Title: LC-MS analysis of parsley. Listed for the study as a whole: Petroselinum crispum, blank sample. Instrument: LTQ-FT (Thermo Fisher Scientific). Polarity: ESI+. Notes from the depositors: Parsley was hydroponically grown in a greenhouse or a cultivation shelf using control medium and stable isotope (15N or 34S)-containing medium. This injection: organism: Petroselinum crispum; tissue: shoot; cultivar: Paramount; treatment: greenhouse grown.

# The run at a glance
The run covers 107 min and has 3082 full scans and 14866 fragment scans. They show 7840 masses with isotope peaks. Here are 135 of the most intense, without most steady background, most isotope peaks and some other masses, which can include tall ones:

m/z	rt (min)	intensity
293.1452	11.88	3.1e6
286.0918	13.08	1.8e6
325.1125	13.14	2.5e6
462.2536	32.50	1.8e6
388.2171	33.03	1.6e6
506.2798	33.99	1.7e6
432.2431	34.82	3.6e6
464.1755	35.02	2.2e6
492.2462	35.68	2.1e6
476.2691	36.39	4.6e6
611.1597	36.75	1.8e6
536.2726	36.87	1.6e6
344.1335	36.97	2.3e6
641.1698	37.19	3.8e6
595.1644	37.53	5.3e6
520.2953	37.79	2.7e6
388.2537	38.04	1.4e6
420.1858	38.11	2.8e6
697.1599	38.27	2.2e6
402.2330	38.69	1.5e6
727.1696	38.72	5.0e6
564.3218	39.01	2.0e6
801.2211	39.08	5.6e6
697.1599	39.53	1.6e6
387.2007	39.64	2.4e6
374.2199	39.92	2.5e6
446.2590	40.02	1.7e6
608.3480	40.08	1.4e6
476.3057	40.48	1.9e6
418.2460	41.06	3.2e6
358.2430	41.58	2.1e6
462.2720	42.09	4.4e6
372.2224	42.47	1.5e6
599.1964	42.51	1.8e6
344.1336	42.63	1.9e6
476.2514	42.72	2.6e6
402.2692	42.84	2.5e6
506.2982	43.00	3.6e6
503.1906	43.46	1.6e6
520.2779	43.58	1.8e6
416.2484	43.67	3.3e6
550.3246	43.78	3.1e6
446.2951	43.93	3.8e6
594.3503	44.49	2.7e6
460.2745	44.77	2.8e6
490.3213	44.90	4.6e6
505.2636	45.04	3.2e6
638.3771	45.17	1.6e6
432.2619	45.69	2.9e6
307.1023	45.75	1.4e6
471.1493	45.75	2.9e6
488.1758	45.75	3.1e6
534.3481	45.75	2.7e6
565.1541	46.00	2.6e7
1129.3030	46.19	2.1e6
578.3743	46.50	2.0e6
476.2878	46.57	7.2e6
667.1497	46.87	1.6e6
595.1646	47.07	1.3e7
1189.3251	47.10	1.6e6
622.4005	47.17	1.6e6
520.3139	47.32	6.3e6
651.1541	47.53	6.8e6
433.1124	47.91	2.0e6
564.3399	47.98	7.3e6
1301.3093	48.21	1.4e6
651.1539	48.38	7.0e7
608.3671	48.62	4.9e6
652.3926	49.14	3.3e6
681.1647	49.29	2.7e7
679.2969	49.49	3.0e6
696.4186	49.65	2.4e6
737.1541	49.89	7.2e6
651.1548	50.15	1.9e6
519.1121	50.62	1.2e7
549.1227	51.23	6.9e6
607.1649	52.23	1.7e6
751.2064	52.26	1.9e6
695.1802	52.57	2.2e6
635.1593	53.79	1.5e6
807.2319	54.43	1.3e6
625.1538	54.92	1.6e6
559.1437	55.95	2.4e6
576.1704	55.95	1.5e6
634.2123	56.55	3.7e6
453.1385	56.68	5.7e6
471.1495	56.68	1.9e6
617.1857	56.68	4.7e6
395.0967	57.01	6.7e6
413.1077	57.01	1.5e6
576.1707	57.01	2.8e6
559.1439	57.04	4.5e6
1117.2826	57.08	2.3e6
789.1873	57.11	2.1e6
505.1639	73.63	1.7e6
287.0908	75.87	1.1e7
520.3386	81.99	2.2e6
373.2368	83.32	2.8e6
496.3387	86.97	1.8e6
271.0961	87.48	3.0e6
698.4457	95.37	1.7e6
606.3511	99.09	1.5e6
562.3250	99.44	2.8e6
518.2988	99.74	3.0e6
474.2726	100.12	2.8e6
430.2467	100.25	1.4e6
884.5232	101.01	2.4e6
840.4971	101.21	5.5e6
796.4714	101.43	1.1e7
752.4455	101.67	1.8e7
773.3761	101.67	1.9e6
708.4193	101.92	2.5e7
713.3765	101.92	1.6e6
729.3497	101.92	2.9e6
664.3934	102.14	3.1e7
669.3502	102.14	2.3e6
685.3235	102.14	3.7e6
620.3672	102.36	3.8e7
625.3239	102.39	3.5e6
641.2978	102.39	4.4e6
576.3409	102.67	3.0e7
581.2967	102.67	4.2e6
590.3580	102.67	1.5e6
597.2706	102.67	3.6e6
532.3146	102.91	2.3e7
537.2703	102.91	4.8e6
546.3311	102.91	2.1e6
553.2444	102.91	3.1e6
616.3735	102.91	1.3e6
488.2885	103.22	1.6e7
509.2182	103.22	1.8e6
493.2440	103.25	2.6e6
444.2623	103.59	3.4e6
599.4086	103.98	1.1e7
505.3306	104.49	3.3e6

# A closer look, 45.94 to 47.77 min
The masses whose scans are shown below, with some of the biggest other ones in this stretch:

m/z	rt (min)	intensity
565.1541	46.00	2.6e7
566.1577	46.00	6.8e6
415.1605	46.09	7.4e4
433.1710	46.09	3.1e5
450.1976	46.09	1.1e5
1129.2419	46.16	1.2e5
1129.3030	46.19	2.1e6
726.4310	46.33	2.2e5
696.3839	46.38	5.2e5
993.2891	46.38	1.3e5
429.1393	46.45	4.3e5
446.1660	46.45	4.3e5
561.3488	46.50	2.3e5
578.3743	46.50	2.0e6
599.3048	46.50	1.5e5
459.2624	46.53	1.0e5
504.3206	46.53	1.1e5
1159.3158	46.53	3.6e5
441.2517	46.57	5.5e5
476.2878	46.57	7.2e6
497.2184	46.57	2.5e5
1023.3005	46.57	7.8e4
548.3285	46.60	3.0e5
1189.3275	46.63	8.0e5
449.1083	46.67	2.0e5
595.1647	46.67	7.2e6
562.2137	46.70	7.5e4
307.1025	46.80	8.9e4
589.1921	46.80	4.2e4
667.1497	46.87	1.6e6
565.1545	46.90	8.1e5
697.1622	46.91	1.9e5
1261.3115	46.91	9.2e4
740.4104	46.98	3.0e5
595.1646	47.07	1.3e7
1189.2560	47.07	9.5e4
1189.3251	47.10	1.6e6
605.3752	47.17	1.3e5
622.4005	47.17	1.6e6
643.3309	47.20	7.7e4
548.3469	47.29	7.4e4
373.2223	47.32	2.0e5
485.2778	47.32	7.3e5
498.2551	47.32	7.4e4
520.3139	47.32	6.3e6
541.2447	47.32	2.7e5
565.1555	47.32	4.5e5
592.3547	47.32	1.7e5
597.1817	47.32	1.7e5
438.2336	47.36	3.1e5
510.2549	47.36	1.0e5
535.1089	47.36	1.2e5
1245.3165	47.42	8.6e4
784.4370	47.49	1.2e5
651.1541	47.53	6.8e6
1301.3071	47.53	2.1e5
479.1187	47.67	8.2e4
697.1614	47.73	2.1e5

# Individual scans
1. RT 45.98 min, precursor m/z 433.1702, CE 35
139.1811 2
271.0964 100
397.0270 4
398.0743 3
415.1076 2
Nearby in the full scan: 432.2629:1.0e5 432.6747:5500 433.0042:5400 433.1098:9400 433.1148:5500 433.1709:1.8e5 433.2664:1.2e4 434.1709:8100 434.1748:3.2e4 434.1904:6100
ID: Formula candidates: C19H29O11+, score 0.74. The first would be C19H28O11 as [M+H]+.

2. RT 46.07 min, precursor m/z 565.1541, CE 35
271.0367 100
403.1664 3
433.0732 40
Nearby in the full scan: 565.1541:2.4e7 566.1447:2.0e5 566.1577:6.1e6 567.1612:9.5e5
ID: Ion formula probably C26H29O14+. A better scan would help confirm this.

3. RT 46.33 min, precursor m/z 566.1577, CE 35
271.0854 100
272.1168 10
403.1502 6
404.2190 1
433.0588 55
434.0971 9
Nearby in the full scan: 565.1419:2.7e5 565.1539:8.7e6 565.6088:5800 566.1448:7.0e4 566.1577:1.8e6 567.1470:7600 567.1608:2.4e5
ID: Ion formula probably C26H29O14+. What was isolated is the M+1 isotope of that ion.

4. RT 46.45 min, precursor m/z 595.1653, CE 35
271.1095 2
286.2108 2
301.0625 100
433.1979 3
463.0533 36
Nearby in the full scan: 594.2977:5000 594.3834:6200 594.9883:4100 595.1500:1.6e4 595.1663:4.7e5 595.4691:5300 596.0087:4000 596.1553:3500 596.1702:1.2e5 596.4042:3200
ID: Ion formula probably C27H31O15+. A better scan would help confirm this.

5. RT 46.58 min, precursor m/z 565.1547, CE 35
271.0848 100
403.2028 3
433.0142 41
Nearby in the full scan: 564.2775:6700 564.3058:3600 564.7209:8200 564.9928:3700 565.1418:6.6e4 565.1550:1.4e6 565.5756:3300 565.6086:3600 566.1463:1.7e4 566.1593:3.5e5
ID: Ion formula probably C26H29O14+. A better scan would help confirm this. Some main peaks are unassigned, so the spectrum may be mixed.

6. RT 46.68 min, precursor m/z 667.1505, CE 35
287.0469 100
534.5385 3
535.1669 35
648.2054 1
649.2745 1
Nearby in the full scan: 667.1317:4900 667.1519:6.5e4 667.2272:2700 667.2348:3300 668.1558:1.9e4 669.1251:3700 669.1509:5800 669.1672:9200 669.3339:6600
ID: Formula candidates: C27H32NaO18+, score 0.18.

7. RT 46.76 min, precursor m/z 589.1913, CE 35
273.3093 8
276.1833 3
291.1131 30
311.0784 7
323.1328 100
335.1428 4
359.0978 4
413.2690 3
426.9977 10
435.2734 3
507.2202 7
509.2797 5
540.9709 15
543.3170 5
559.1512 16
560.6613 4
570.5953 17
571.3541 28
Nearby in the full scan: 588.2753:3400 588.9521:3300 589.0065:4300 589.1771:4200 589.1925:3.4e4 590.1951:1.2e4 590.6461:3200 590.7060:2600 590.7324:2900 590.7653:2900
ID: Ion formula probably C29H33O13+. Some main peaks are unassigned, so the spectrum may be mixed.

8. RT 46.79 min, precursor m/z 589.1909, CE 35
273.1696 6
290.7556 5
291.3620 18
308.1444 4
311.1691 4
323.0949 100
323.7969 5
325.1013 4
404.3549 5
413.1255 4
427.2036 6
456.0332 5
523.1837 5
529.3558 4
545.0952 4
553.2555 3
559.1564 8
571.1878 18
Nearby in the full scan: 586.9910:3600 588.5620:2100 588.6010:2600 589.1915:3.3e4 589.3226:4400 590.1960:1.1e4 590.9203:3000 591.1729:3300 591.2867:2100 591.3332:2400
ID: Not annotated.

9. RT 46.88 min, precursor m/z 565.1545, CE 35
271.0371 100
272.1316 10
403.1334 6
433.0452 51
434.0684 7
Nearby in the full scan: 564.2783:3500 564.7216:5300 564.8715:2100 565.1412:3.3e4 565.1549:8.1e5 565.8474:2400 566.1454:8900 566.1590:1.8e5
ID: Ion formula probably C26H29O14+. A better scan would help confirm this.

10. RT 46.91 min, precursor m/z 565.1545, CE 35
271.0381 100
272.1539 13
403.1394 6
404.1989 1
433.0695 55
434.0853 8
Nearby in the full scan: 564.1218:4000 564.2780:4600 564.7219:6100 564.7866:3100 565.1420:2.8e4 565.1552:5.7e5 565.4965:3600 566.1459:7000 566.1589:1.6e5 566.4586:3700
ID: Ion formula probably C26H29O14+. A better scan would help confirm this.
Fragment ions:
  403.1394 = C21H23O8+
Chance of each structure:
  Apiin, O=c1cc(-c2ccc(O)cc2)oc2cc(OC3OC(CO)C(O)C(O)C3OC3OCC(O)(CO)C3O)cc(O)c12 as [M+H]+, p=21%
  Pelargonidin 3-lathyroside, OCC1OC(Oc2cc3c(O)cc(O)cc3[o+]c2-c2ccc(O)cc2)C(OC2OCC(O)C(O)C2O)C(O)C1O as [M]+, p=4%
  something else, p=75%

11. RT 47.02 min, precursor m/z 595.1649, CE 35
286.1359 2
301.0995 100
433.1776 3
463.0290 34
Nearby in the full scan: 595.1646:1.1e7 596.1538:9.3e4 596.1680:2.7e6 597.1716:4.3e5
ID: Ion formula probably C27H31O15+. A better scan would help confirm this.

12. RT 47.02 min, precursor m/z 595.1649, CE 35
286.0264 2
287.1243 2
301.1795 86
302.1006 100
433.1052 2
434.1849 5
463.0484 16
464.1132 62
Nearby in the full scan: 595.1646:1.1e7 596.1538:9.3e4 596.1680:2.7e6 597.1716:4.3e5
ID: Ion formula probably C27H31O15+. A better scan would help confirm this.
Fragment ions:
  302.1006 = C13H18O8+•
  301.1795 = C19H25O3+
Chance of each structure:
  Peonidin 3-O-sambubioside, COc1cc(-c2[o+]c3cc(O)cc(O)c3cc2OC2OC(CO)C(O)C(O)C2OC2OCC(O)C(O)C2O)ccc1O as [M]+, p=4%
  COc1cc(-c2[o+]c3cc(O)cc(O)c3cc2OC2OC(CO)C(OC3OC(CO)C(O)C3O)C(O)C2O)ccc1O as [M]+, p=3%
  COc1ccc(-c2cc(=O)c3c(O)cc(OC4OC(CO)C(OC5OCC(O)C(O)C5O)C(O)C4O)cc3o2)cc1O as [M+H]+, p=3%
  something else, p=90%

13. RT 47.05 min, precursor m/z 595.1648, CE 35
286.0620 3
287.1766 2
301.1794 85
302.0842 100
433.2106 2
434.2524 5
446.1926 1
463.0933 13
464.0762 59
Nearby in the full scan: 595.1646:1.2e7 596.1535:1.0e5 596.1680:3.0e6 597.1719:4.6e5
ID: Ion formula probably C27H31O15+. A better scan would help confirm this.
Fragment ions:
  301.1794 = C19H25O3+
Chance of each structure:
  Peonidin 3-O-sambubioside, COc1cc(-c2[o+]c3cc(O)cc(O)c3cc2OC2OC(CO)C(O)C(O)C2OC2OCC(O)C(O)C2O)ccc1O as [M]+, p=4%
  COc1cc(-c2[o+]c3cc(O)cc(O)c3cc2OC2OC(CO)C(OC3OC(CO)C(O)C3O)C(O)C2O)ccc1O as [M]+, p=3%
  COc1ccc(-c2cc(=O)c3c(O)cc(OC4OC(CO)C(OC5OCC(O)C(O)C5O)C(O)C4O)cc3o2)cc1O as [M+H]+, p=3%
  something else, p=90%

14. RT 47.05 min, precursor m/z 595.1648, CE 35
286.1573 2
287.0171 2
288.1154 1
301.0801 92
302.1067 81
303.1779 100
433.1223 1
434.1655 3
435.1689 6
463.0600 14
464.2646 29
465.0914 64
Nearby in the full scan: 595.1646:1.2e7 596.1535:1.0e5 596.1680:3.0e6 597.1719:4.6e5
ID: Ion formula probably C27H31O15+. A better scan would help confirm this.

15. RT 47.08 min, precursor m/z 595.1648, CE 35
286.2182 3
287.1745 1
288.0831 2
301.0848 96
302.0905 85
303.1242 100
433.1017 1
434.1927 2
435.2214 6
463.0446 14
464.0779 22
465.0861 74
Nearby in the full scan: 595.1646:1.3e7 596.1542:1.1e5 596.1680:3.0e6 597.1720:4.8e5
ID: Ion formula probably C27H31O15+.

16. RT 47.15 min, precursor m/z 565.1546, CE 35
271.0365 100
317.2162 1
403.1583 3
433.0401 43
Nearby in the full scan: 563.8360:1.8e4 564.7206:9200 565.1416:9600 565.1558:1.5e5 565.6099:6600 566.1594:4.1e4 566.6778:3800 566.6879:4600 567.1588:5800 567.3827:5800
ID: Ion formula probably C26H29O14+. A better scan would help confirm this.

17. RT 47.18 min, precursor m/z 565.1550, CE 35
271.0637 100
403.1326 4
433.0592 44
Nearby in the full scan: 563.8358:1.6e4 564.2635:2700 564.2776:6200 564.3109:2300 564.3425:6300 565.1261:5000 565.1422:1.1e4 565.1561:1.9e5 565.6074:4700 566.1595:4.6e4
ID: Ion formula probably C26H29O14+. A better scan would help confirm this.

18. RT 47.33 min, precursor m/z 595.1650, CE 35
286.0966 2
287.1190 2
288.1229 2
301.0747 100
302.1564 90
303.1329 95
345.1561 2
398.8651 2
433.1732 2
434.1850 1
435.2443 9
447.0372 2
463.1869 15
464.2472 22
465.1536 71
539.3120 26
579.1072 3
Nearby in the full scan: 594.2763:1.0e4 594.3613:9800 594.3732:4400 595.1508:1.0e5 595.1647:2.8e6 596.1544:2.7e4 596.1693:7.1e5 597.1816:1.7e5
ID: The ion is C27H31O15+. A better scan would help confirm this. Some main peaks are unassigned, so the spectrum may be mixed.

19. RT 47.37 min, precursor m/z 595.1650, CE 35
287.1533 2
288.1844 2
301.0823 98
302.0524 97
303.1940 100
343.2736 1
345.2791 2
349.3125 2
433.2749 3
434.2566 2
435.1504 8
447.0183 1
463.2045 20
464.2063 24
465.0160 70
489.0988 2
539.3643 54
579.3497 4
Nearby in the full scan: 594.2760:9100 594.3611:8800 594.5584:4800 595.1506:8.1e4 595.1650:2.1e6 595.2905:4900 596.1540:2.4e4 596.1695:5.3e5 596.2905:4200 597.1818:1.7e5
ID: Ion formula probably C27H31O15+. A better scan would help confirm this. Some main peaks are unassigned, so the spectrum may be mixed.

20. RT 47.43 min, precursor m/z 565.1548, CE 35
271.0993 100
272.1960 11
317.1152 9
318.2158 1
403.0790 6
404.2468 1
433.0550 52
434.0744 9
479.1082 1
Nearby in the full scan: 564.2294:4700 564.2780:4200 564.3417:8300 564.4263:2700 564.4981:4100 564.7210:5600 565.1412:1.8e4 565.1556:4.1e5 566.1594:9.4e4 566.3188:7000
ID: Ion formula probably C26H29O14+. A better scan would help confirm this. Some main peaks are unassigned, so the spectrum may be mixed.

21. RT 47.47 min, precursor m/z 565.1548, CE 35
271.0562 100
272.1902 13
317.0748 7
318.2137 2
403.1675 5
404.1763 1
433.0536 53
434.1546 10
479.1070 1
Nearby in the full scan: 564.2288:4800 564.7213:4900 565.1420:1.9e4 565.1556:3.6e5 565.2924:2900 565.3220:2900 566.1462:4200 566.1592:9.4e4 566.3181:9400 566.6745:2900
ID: Ion formula probably C26H29O14+. A better scan would help confirm this.

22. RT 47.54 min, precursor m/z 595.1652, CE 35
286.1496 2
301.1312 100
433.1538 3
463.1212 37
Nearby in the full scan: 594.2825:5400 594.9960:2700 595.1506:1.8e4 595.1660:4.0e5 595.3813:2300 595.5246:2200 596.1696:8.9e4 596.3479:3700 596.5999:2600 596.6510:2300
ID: Ion formula probably C27H31O15+. A better scan would help confirm this.

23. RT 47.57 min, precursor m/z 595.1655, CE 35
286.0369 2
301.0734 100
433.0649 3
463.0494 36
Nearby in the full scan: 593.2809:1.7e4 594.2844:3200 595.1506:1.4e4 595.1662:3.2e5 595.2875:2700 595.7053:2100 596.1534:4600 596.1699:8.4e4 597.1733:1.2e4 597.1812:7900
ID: The ion is C27H31O15+. A better scan would help confirm this.

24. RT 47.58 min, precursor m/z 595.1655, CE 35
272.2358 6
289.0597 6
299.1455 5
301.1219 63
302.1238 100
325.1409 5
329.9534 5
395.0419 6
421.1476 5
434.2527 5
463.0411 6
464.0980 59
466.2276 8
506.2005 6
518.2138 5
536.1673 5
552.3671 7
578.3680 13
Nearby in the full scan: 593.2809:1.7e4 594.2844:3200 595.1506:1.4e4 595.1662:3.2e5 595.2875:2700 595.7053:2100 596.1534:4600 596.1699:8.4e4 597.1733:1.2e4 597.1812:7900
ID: The ion is C27H31O15+. A better scan would help confirm this.

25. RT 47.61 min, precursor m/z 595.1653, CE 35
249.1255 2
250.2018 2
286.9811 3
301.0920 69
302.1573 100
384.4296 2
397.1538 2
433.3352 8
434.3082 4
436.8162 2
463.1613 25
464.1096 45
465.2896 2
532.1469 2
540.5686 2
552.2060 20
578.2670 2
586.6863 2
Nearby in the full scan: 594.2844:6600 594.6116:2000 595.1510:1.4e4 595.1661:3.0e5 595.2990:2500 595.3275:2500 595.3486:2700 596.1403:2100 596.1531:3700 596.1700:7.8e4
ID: The ion is C27H31O15+. A better scan would help confirm this.
Fragment ions:
  464.1096 = C25H20O9+•
  463.1613 = C23H27O10+
  301.0920 = C13H17O8+
Chance of each structure:
  Peonidin 3-O-sambubioside, COc1cc(-c2[o+]c3cc(O)cc(O)c3cc2OC2OC(CO)C(O)C(O)C2OC2OCC(O)C(O)C2O)ccc1O as [M]+, p=5%
  COc1cc(O)c2c(=O)c(OC3OCC(OC4OC(CO)C(O)C(O)C4O)C(O)C3O)c(-c3ccc(O)cc3)oc2c1 as [M+H]+, p=4%
  COc1cc(-c2[o+]c3cc(O)cc(O)c3cc2OC2OC(CO)C(OC3OC(CO)C(O)C3O)C(O)C2O)ccc1O as [M]+, p=3%
  COc1cc(-c2cc(=O)c3c(O)cc(OC4OC(CO)C(O)C(O)C4OC4OC(CO)C(O)C4O)cc3o2)ccc1O as [M+H]+, p=3%
  COc1ccc(-c2cc(=O)c3c(O)cc(OC4OC(CO)C(OC5OCC(O)C(O)C5O)C(O)C4O)cc3o2)cc1O as [M+H]+, p=3%
  something else, p=82%

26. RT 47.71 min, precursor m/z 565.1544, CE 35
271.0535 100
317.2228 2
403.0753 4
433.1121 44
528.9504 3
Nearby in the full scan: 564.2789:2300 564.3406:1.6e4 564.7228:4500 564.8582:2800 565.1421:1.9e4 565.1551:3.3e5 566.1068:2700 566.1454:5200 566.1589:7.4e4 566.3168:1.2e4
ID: Ion formula probably C26H29O14+.
Fragment ions:
  433.1121 = C21H21O10+
Chance of each structure for C26H28O14 [M+H]+:
  Apiin, O=c1cc(-c2ccc(O)cc2)oc2cc(OC3OC(CO)C(O)C(O)C3OC3OCC(O)(CO)C3O)cc(O)c12, p=26%
  something else, p=74%

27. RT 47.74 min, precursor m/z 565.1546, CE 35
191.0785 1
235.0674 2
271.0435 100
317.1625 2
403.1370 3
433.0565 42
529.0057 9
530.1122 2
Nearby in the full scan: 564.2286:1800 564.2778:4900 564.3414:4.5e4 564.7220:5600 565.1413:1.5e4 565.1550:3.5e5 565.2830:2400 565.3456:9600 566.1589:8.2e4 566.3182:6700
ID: Ion formula probably C26H29O14+. A better scan would help confirm this.

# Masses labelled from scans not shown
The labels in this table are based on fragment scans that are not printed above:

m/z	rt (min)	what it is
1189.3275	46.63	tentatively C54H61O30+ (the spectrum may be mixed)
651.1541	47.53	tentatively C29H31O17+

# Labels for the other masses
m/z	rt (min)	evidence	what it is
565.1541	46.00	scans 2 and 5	tentatively C26H29O14+
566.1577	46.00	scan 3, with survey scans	probably an isotope peak of 565.1541
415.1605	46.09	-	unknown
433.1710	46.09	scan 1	unknown
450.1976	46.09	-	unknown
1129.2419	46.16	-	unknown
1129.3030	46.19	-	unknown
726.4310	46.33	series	likely a PEG-type polymer or detergent, in a series 44.026 Da apart in neutral mass
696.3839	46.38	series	likely a PEG-type polymer or detergent, in a series 44.026 Da apart in neutral mass
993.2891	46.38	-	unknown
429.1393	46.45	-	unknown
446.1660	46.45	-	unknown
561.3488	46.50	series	likely a PEG-type polymer or detergent, in a series 44.026 Da apart in neutral mass
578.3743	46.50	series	likely a PEG-type polymer or detergent, in a series 44.026 Da apart in neutral mass
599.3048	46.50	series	likely a PEG-type polymer or detergent, in a series 44.026 Da apart in neutral mass
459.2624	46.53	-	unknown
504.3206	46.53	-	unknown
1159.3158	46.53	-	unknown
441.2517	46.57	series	likely a PEG-type polymer or detergent, in a series 44.026 Da apart in neutral mass
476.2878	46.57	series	likely a PEG-type polymer or detergent, in a series 44.026 Da apart in neutral mass
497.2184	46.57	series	likely a PEG-type polymer or detergent, in a series 44.026 Da apart in neutral mass
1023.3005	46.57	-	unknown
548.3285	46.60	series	likely a PEG-type polymer or detergent, in a series 44.026 Da apart in neutral mass
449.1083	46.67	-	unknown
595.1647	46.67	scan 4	tentatively C27H31O15+
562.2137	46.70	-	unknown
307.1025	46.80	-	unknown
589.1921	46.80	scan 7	tentatively C29H33O13+ (the spectrum may be mixed)
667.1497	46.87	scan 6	unknown
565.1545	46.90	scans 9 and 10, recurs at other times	tentatively C26H29O14+ (perhaps background, or a peak's tail)
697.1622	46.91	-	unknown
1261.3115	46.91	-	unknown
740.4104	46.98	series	likely a PEG-type polymer or detergent, in a series 44.026 Da apart in neutral mass
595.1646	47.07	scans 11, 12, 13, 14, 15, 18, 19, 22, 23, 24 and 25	tentatively C27H31O15+
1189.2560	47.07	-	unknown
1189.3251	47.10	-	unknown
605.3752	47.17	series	likely a PEG-type polymer or detergent, in a series 44.026 Da apart in neutral mass
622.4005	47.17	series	likely a PEG-type polymer or detergent, in a series 44.026 Da apart in neutral mass
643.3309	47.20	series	likely a PEG-type polymer or detergent, in a series 44.026 Da apart in neutral mass
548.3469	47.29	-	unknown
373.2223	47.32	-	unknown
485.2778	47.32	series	likely a PEG-type polymer or detergent, in a series 44.026 Da apart in neutral mass
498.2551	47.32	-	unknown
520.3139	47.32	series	likely a PEG-type polymer or detergent, in a series 44.026 Da apart in neutral mass
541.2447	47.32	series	likely a PEG-type polymer or detergent, in a series 44.026 Da apart in neutral mass
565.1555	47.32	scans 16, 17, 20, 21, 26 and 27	tentatively C26H29O14+
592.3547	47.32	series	likely a PEG-type polymer or detergent, in a series 44.026 Da apart in neutral mass
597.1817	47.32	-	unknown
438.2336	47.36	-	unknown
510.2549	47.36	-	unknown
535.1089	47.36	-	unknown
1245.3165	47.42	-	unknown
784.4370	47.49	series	likely a PEG-type polymer or detergent, in a series 44.026 Da apart in neutral mass
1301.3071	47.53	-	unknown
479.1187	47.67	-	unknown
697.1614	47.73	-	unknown